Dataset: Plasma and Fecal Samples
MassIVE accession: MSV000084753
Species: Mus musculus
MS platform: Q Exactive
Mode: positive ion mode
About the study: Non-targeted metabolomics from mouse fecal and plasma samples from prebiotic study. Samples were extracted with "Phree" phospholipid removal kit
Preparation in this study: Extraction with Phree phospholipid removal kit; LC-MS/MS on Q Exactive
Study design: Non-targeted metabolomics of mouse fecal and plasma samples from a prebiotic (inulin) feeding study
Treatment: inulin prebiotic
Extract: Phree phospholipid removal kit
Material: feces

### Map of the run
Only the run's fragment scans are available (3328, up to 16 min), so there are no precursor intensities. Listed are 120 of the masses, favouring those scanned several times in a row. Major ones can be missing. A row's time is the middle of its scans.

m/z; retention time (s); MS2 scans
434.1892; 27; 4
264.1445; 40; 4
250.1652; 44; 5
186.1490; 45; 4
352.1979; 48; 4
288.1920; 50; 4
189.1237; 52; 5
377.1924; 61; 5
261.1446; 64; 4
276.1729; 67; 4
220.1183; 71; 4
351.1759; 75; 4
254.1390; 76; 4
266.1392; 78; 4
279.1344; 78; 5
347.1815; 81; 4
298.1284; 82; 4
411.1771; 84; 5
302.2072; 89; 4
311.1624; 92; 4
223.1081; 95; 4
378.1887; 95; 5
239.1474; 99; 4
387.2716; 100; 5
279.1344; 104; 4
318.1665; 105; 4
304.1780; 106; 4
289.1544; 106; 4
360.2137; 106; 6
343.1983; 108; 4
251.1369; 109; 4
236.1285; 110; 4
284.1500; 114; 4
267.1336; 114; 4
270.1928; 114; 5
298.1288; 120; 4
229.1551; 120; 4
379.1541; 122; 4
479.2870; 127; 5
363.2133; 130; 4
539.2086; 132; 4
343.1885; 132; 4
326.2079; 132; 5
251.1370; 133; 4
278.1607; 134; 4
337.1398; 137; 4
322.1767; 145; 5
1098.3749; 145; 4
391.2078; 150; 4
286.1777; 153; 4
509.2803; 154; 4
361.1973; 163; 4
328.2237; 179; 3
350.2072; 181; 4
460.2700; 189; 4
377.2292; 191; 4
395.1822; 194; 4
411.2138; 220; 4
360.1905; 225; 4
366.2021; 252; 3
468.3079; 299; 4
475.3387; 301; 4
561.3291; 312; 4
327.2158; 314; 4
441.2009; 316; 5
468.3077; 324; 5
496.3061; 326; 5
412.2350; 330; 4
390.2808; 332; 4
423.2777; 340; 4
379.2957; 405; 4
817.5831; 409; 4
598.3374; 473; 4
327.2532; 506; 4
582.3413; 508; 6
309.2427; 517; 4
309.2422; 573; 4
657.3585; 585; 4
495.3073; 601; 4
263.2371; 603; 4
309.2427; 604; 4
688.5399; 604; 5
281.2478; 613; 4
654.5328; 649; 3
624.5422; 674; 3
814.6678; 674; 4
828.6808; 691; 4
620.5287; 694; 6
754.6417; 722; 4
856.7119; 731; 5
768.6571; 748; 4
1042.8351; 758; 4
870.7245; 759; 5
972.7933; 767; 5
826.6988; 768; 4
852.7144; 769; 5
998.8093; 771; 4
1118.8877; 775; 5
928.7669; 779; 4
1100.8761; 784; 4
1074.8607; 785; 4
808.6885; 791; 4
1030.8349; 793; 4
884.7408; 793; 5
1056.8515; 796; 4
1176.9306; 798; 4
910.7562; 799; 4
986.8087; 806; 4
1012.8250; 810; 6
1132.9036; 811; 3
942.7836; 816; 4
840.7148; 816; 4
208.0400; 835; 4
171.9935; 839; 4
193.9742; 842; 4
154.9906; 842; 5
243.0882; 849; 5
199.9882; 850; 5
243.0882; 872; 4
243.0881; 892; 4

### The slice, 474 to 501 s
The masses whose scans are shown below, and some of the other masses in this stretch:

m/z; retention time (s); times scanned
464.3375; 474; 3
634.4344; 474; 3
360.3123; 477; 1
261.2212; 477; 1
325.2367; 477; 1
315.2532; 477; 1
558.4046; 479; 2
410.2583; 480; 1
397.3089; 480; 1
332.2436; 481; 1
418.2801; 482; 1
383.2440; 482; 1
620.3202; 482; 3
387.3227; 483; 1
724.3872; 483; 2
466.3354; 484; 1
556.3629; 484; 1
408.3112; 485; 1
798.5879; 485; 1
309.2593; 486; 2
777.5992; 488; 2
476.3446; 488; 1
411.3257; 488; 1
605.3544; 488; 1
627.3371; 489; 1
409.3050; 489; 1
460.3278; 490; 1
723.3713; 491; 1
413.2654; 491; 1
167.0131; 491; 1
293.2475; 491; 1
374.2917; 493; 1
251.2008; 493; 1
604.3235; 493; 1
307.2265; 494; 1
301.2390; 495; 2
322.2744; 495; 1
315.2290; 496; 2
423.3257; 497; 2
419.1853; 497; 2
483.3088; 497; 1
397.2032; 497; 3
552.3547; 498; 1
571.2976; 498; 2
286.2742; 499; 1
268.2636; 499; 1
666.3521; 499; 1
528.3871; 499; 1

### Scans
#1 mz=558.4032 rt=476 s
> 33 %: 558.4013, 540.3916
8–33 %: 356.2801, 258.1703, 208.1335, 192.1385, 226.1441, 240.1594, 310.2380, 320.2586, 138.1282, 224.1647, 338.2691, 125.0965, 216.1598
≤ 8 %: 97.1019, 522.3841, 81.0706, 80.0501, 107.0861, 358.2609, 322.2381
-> Losses from the precursor: H2O to 540.3916, 2 H2O to 522.3841. Candidate ion formulas, none certain: C30H56NO8+, score 0.59. If right, neutral C30H55NO8, [M+H]+. Assuming C30H56NO8+: assigned product ions: 540.3916 C30H54NO7+, 358.2609 C19H36NO5+, 356.2801 C20H38NO4+, 338.2691 C20H36NO3+, 322.2381 C19H32NO3+, 320.2586 C20H34NO2+, 310.2380 C18H32NO3+, 258.1703 C13H24NO4+, 240.1594 C13H22NO3+, 226.1441 C12H20NO3+, 224.1647 C13H22NO2+, 216.1598 C11H22NO3+, 208.1335 C12H18NO2+, 192.1385 C12H18NO+, 138.1282 C9H16N+, 125.0965 C8H13O+, 107.0861 C8H11+, 97.1019 C7H13+, 81.0706 C6H9+, 80.0501 C5H6N+.

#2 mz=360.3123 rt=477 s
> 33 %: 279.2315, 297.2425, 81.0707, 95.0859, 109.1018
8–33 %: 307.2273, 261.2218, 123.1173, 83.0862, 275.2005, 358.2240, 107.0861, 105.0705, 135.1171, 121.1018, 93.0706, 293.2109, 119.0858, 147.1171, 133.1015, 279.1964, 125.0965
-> Tentative composition C20H42NO4+.
Peaks:
81.0707 C6H9+
83.0862 C6H11+
93.0706 C7H9+
95.0859 C7H11+
105.0705 C8H9+
107.0861 C8H11+
109.1018 C8H13+
119.0858 C9H11+
121.1018 C9H13+
123.1173 C9H15+
125.0965 C8H13O+
133.1015 C10H13+
135.1171 C10H15+
147.1171 C11H15+
261.2218 C18H29O+
279.2315 C18H31O2+
297.2425 C18H33O3+

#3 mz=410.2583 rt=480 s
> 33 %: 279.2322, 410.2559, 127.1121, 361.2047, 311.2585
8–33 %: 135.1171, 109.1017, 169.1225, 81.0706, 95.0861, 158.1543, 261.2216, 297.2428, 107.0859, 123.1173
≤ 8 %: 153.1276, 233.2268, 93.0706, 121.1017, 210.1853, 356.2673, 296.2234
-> Low-mass fragments fit 158.1543 C9H20NO+, 135.1171 C10H15+, 127.1121 C8H15O+, 123.1173 C9H15+, 121.1017 C9H13+, 109.1017 C8H13+, 107.0859 C8H11+, 95.0861 C7H11+, 93.0706 C7H9+, 81.0706 C6H9+. Candidate ion formulas, none certain: C19H40NO6S+, score 0.46.

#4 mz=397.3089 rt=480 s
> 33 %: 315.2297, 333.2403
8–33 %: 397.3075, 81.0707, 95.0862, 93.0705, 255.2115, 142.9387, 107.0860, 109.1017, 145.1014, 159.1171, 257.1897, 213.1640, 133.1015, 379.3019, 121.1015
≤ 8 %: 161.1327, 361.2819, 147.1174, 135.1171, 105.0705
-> Low-mass fragments fit 161.1327 C12H17+, 159.1171 C12H15+, 147.1174 C11H15+, 145.1014 C11H13+, 135.1171 C10H15+, 133.1015 C10H13+, 121.1015 C9H13+, 109.1017 C8H13+, 107.0860 C8H11+, 105.0705 C8H9+, 95.0862 C7H11+, 93.0705 C7H9+, 81.0707 C6H9+.

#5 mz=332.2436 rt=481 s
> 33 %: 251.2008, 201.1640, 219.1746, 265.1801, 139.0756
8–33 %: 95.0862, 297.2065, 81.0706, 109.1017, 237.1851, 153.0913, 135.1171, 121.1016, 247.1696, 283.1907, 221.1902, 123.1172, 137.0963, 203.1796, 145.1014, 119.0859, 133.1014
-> Ion formula C17H34NO5+; adduct and structure open.
Peaks:
81.0706 C6H9+
95.0862 C7H11+
109.1017 C8H13+
119.0859 C9H11+
121.1016 C9H13+
123.1172 C9H15+
133.1014 C10H13+
135.1171 C10H15+
137.0963 C9H13O+
139.0756 C8H11O2+
145.1014 C11H13+
153.0913 C9H13O2+
201.1640 C15H21+
203.1796 C15H23+
219.1746 C15H23O+
221.1902 C15H25O+
237.1851 C15H25O2+
247.1696 C16H23O2+
251.2008 C16H27O2+
265.1801 C16H25O3+
283.1907 C16H27O4+
297.2065 C17H29O4+

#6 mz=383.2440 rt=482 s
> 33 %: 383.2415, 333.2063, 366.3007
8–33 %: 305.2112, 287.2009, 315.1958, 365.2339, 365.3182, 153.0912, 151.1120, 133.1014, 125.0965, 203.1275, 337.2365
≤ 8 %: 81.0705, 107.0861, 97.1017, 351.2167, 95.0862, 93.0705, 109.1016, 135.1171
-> Losses from the precursor: H2O to 365.2339. Low-mass fragments fit 151.1120 C10H15O+, 135.1171 C10H15+, 133.1014 C10H13+, 125.0965 C8H13O+, 109.1016 C8H13+, 107.0861 C8H11+, 97.1017 C7H13+, 95.0862 C7H11+, 93.0705 C7H9+, 81.0705 C6H9+.

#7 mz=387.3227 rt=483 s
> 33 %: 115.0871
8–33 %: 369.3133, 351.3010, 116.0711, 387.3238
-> [M+H]+ of C21H42N2O4; a weak lead is 3-hydroxyhexadecanoyl ornithine, CCCCCCCCCCCCCC(O)CC(=O)NC(CCCN)C(=O)O or something close to it. Class: Carboxylic acids and derivatives.
Peaks:
115.0871 C5H11N2O+
116.0711 C5H10NO2+
351.3010 C21H39N2O2+
369.3133 C21H41N2O3+
387.3238 C21H43N2O4+ precursor

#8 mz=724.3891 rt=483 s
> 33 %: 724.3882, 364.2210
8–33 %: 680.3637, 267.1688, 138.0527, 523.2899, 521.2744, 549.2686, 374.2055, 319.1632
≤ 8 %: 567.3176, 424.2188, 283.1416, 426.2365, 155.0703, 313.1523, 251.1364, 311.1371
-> Tentative composition C36H55N5NaO9+. This ion alone may not settle the call.
Peaks:
138.0527 C5H9NNaO2+
155.0703 C8H11O3+
267.1688 C12H24N2NaO3+
549.2686 C28H38N4NaO6+
724.3882 C36H55N5NaO9+ precursor

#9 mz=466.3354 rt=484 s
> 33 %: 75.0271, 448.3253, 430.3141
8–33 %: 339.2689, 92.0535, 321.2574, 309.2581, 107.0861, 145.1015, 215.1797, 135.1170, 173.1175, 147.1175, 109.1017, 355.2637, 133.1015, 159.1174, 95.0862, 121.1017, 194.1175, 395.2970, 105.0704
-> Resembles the [M+H]+ spectrum of a known compound (CSCCNC1CCC2(C)C(C1)CC(O)C1C2CC(O)C2(C)C(C(C)CCC(=O)O)CCC12, m/z 482.3299); the precursor differs by -O. (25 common, 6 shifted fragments) Ion C27H48NO3S+, neutral C27H47NO3S. Treat the relationship as a lead only.
Peaks:
75.0271 C3H7S+
92.0535 C3H10NS+
95.0862 C7H11+
105.0704 C8H9+
107.0861 C8H11+
109.1017 C8H13+
121.1017 C9H13+
133.1015 C10H13+
135.1170 C10H15+
145.1015 C11H13+
147.1175 C11H15+
159.1174 C12H15+
321.2574 C24H33+
339.2689 C24H35O+
355.2637 C24H35O2+
430.3141 C27H44NOS+
448.3253 C27H46NO2S+

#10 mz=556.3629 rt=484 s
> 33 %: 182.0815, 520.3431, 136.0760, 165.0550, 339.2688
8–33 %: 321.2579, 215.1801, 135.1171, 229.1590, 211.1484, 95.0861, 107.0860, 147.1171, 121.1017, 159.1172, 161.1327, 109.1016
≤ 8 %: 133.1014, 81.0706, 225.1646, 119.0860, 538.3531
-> Tyr-DCA, C33H49NO6, [M+H]+, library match (level 2). SMILES CC(CCC(=O)NC(Cc1ccc(O)cc1)C(=O)O)C1CCC2C3CCC4CC(O)CCC4(C)C3CC(O)C12C The spectrum does not separate it from Tyr-CDCA (CC(CCC(=O)NC(Cc1ccc(O)cc1)C(=O)O)C1CCC2C3C(O)CC4CC(O)CCC4(C)C3CCC12C).
Peaks:
81.0706 C6H9+
95.0861 C7H11+
107.0860 C8H11+
109.1016 C8H13+
119.0860 C9H11+
121.1017 C9H13+
133.1014 C10H13+
135.1171 C10H15+
136.0760 C8H10NO+
147.1171 C11H15+
159.1172 C12H15+
161.1327 C12H17+
165.0550 C9H9O3+
182.0815 C9H12NO3+
211.1484 C16H19+
215.1801 C16H23+
225.1646 C17H21+
229.1590 C16H21O+
321.2579 C24H33+
339.2688 C24H35O+
520.3431 C33H46NO4+
538.3531 C33H48NO5+

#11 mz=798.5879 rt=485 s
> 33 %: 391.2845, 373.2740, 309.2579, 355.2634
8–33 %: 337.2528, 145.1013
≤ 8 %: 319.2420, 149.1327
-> Likely 12-Ketolithocholic acid, CC(CCC(=O)O)C1CCC2C3CCC4CC(O)CCC4(C)C3CC(=O)C12C or a close isomer (C24H38O4, [2M+NH4]+). Class: Steroids and steroid derivatives. This ion alone may not settle the call.
Peaks:
145.1013 C11H13+
149.1327 C11H17+
309.2579 C23H33+
319.2420 C24H31+
337.2528 C24H33O+
355.2634 C24H35O2+
373.2740 C24H37O3+
391.2845 C24H39O4+

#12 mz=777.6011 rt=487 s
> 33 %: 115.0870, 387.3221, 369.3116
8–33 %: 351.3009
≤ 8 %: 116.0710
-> Low-mass fragments fit 116.0710 C5H10NO2+, 115.0870 C5H11N2O+.

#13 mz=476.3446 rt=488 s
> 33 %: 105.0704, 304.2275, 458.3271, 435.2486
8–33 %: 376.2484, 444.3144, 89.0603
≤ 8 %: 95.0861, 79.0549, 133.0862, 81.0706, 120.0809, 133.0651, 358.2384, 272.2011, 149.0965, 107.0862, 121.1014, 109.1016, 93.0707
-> Low-mass fragments fit 133.0862 C6H13O3+, 120.0809 C8H10N+, 105.0704 C8H9+, 95.0861 C7H11+, 89.0603 C4H9O2+, 81.0706 C6H9+, 79.0549 C6H7+.

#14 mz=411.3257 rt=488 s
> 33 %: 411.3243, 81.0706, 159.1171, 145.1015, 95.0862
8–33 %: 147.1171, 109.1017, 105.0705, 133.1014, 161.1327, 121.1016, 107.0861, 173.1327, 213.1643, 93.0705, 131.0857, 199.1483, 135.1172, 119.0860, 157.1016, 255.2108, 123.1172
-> Ion formula C28H43O2+; adduct and structure open. Class: Steroids and steroid derivatives.
Peaks:
81.0706 C6H9+
93.0705 C7H9+
95.0862 C7H11+
105.0705 C8H9+
107.0861 C8H11+
109.1017 C8H13+
119.0860 C9H11+
121.1016 C9H13+
123.1172 C9H15+
131.0857 C10H11+
133.1014 C10H13+
135.1172 C10H15+
145.1015 C11H13+
147.1171 C11H15+
157.1016 C12H13+
159.1171 C12H15+
161.1327 C12H17+
173.1327 C13H17+
199.1483 C15H19+
213.1643 C16H21+
255.2108 C19H27+
411.3243 C28H43O2+ precursor

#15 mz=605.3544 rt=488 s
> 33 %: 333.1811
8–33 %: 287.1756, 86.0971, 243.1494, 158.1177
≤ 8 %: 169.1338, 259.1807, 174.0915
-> Tentative composition C31H49N4O8+.
Peaks:
86.0971 C5H12N+
158.1177 C8H16NO2+
169.1338 C9H17N2O+
174.0915 C11H12NO+
243.1494 C15H19N2O+
259.1807 C16H23N2O+
287.1756 C17H23N2O2+
333.1811 C18H25N2O4+

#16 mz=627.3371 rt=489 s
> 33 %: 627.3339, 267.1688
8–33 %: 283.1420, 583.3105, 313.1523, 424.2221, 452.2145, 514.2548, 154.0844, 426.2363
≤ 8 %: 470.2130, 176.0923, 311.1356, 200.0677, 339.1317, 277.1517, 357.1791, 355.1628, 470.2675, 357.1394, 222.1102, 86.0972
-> Low-mass fragments fit 86.0972 C5H12N+.

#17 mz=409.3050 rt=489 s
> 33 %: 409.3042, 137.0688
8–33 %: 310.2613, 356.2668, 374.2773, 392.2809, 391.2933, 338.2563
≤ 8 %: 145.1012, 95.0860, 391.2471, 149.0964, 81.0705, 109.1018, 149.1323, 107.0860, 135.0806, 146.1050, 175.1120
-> Candidate ion formulas, none certain: C23H41N2O4+, score 0.88. If right, neutral C23H40N2O4, [M+H]+. Assuming C23H41N2O4+: peaks explained: 392.2809 C23H38NO4+, 175.1120 C12H15O+, 149.1323 C11H17+, 149.0964 C10H13O+, 145.1012 C11H13+, 135.0806 C9H11O+, 109.1018 C8H13+, 107.0860 C8H11+, 95.0860 C7H11+, 81.0705 C6H9+.

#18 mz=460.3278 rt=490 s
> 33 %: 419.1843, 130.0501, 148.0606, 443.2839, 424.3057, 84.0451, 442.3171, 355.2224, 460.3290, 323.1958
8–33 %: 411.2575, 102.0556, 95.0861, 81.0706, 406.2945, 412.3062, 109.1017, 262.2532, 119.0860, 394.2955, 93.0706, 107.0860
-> Tentative composition C24H46NO7+. This scan alone may not settle the call.
Peaks:
81.0706 C6H9+
84.0451 C4H6NO+
93.0706 C7H9+
95.0861 C7H11+
102.0556 C4H8NO2+
107.0860 C8H11+
109.1017 C8H13+
119.0860 C9H11+
130.0501 C5H8NO3+
148.0606 C5H10NO4+
262.2532 C18H32N+
394.2955 C23H40NO4+
406.2945 C24H40NO4+
412.3062 C23H42NO5+
424.3057 C24H42NO5+
442.3171 C24H44NO6+
460.3290 C24H46NO7+ precursor

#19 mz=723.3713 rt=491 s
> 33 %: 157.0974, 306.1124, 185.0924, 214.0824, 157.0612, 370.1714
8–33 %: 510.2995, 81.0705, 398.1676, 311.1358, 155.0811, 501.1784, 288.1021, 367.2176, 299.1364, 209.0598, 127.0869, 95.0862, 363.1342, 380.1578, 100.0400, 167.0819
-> Low-mass fragments fit 167.0819 C8H11N2O2+, 157.0612 C6H9N2O3+, 127.0869 C6H11N2O+, 100.0400 C4H6NO2+, 95.0862 C7H11+, 81.0705 C6H9+. Candidate ion formulas, none certain: C37H51N6O9+, score 0.13.

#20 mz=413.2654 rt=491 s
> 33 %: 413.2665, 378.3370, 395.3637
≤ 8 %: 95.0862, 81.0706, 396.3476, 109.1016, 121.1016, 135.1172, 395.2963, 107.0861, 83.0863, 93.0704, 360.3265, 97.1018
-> Ion formula C24H38NaO4+; adduct and structure open. This ion alone may not settle the call.

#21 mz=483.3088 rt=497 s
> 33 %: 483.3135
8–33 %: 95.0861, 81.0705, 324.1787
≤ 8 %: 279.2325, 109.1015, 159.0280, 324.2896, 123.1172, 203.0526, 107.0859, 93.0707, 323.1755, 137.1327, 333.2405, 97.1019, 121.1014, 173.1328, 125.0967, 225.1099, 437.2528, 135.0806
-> Low-mass fragments fit 173.1328 C13H17+, 137.1327 C10H17+, 125.0967 C8H13O+, 123.1172 C9H15+, 121.1014 C9H13+, 109.1015 C8H13+, 107.0859 C8H11+, 97.1019 C7H13+, 95.0861 C7H11+, 93.0707 C7H9+, 81.0705 C6H9+.

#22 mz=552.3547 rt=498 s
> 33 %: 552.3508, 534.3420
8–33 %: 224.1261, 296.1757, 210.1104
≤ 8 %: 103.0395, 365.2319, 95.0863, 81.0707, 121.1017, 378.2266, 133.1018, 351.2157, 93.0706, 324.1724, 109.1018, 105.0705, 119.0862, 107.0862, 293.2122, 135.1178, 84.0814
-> Low-mass fragments fit 135.1178 C10H15+, 133.1018 C10H13+, 121.1017 C9H13+, 119.0862 C9H11+, 109.1018 C8H13+, 107.0862 C8H11+, 105.0705 C8H9+, 103.0395 C4H7O3+, 95.0863 C7H11+, 93.0706 C7H9+, 84.0814 C5H10N+, 81.0707 C6H9+.

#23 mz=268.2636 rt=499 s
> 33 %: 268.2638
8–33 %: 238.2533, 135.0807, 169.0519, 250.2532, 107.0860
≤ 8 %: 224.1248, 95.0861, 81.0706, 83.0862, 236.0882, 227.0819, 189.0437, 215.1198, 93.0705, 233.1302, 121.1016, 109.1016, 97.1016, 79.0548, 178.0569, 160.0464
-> Ion formula C17H34NO+; adduct and structure open.

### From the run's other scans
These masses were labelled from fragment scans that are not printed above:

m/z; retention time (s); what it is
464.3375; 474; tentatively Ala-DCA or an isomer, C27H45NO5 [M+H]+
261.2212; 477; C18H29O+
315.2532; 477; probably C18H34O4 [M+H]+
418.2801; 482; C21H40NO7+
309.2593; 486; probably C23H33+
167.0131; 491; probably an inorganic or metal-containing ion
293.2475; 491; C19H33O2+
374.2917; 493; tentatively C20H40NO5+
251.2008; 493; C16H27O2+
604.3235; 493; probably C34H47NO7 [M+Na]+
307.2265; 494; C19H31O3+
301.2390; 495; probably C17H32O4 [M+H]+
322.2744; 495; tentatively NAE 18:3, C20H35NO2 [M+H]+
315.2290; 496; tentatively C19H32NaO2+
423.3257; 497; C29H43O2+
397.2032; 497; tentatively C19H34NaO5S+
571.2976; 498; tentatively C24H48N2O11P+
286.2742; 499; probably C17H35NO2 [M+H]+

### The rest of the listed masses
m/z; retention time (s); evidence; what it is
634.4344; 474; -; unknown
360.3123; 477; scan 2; tentatively C20H42NO4+
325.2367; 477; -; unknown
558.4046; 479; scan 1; unknown
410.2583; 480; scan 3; unknown
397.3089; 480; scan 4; unknown
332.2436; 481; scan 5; C17H34NO5+
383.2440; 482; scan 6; unknown
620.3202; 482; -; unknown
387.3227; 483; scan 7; tentatively 3-hydroxyhexadecanoyl ornithine or an isomer, C21H42N2O4 [M+H]+
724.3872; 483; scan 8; tentatively C36H55N5NaO9+
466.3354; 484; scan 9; probably C27H47NO3S [M+H]+
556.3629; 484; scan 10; putatively Tyr-DCA or an isomer, C33H49NO6 [M+H]+
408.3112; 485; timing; probably [M+NH4]+ of the molecule that gives 798.5879 (likely 12-Ketolithocholic acid or an isomer)
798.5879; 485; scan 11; likely 12-Ketolithocholic acid or an isomer, C24H38O4 [2M+NH4]+
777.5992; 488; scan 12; unknown
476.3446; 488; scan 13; unknown
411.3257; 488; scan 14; C28H43O2+
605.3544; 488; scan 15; tentatively C31H49N4O8+
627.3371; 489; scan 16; unknown
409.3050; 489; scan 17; unknown
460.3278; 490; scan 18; tentatively C24H46NO7+
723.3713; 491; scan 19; unknown
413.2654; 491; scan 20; probably C24H38NaO4+
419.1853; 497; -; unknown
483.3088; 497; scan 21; unknown
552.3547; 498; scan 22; unknown
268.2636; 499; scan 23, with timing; probably [M+H-H2O]+ of the molecule that gives 286.2742 (C17H35NO2)
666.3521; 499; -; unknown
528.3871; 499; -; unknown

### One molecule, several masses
- At 485 s, 2 masses probably come from one molecule, likely 12-Ketolithocholic acid or an isomer (C24H38O4): 798.5879 [2M+NH4]+ and 408.3112 [M+NH4]+.
- At 499 s, 2 masses probably come from one molecule, C17H35NO2: 286.2742 [M+H]+ and 268.2636 [M+H-H2O]+.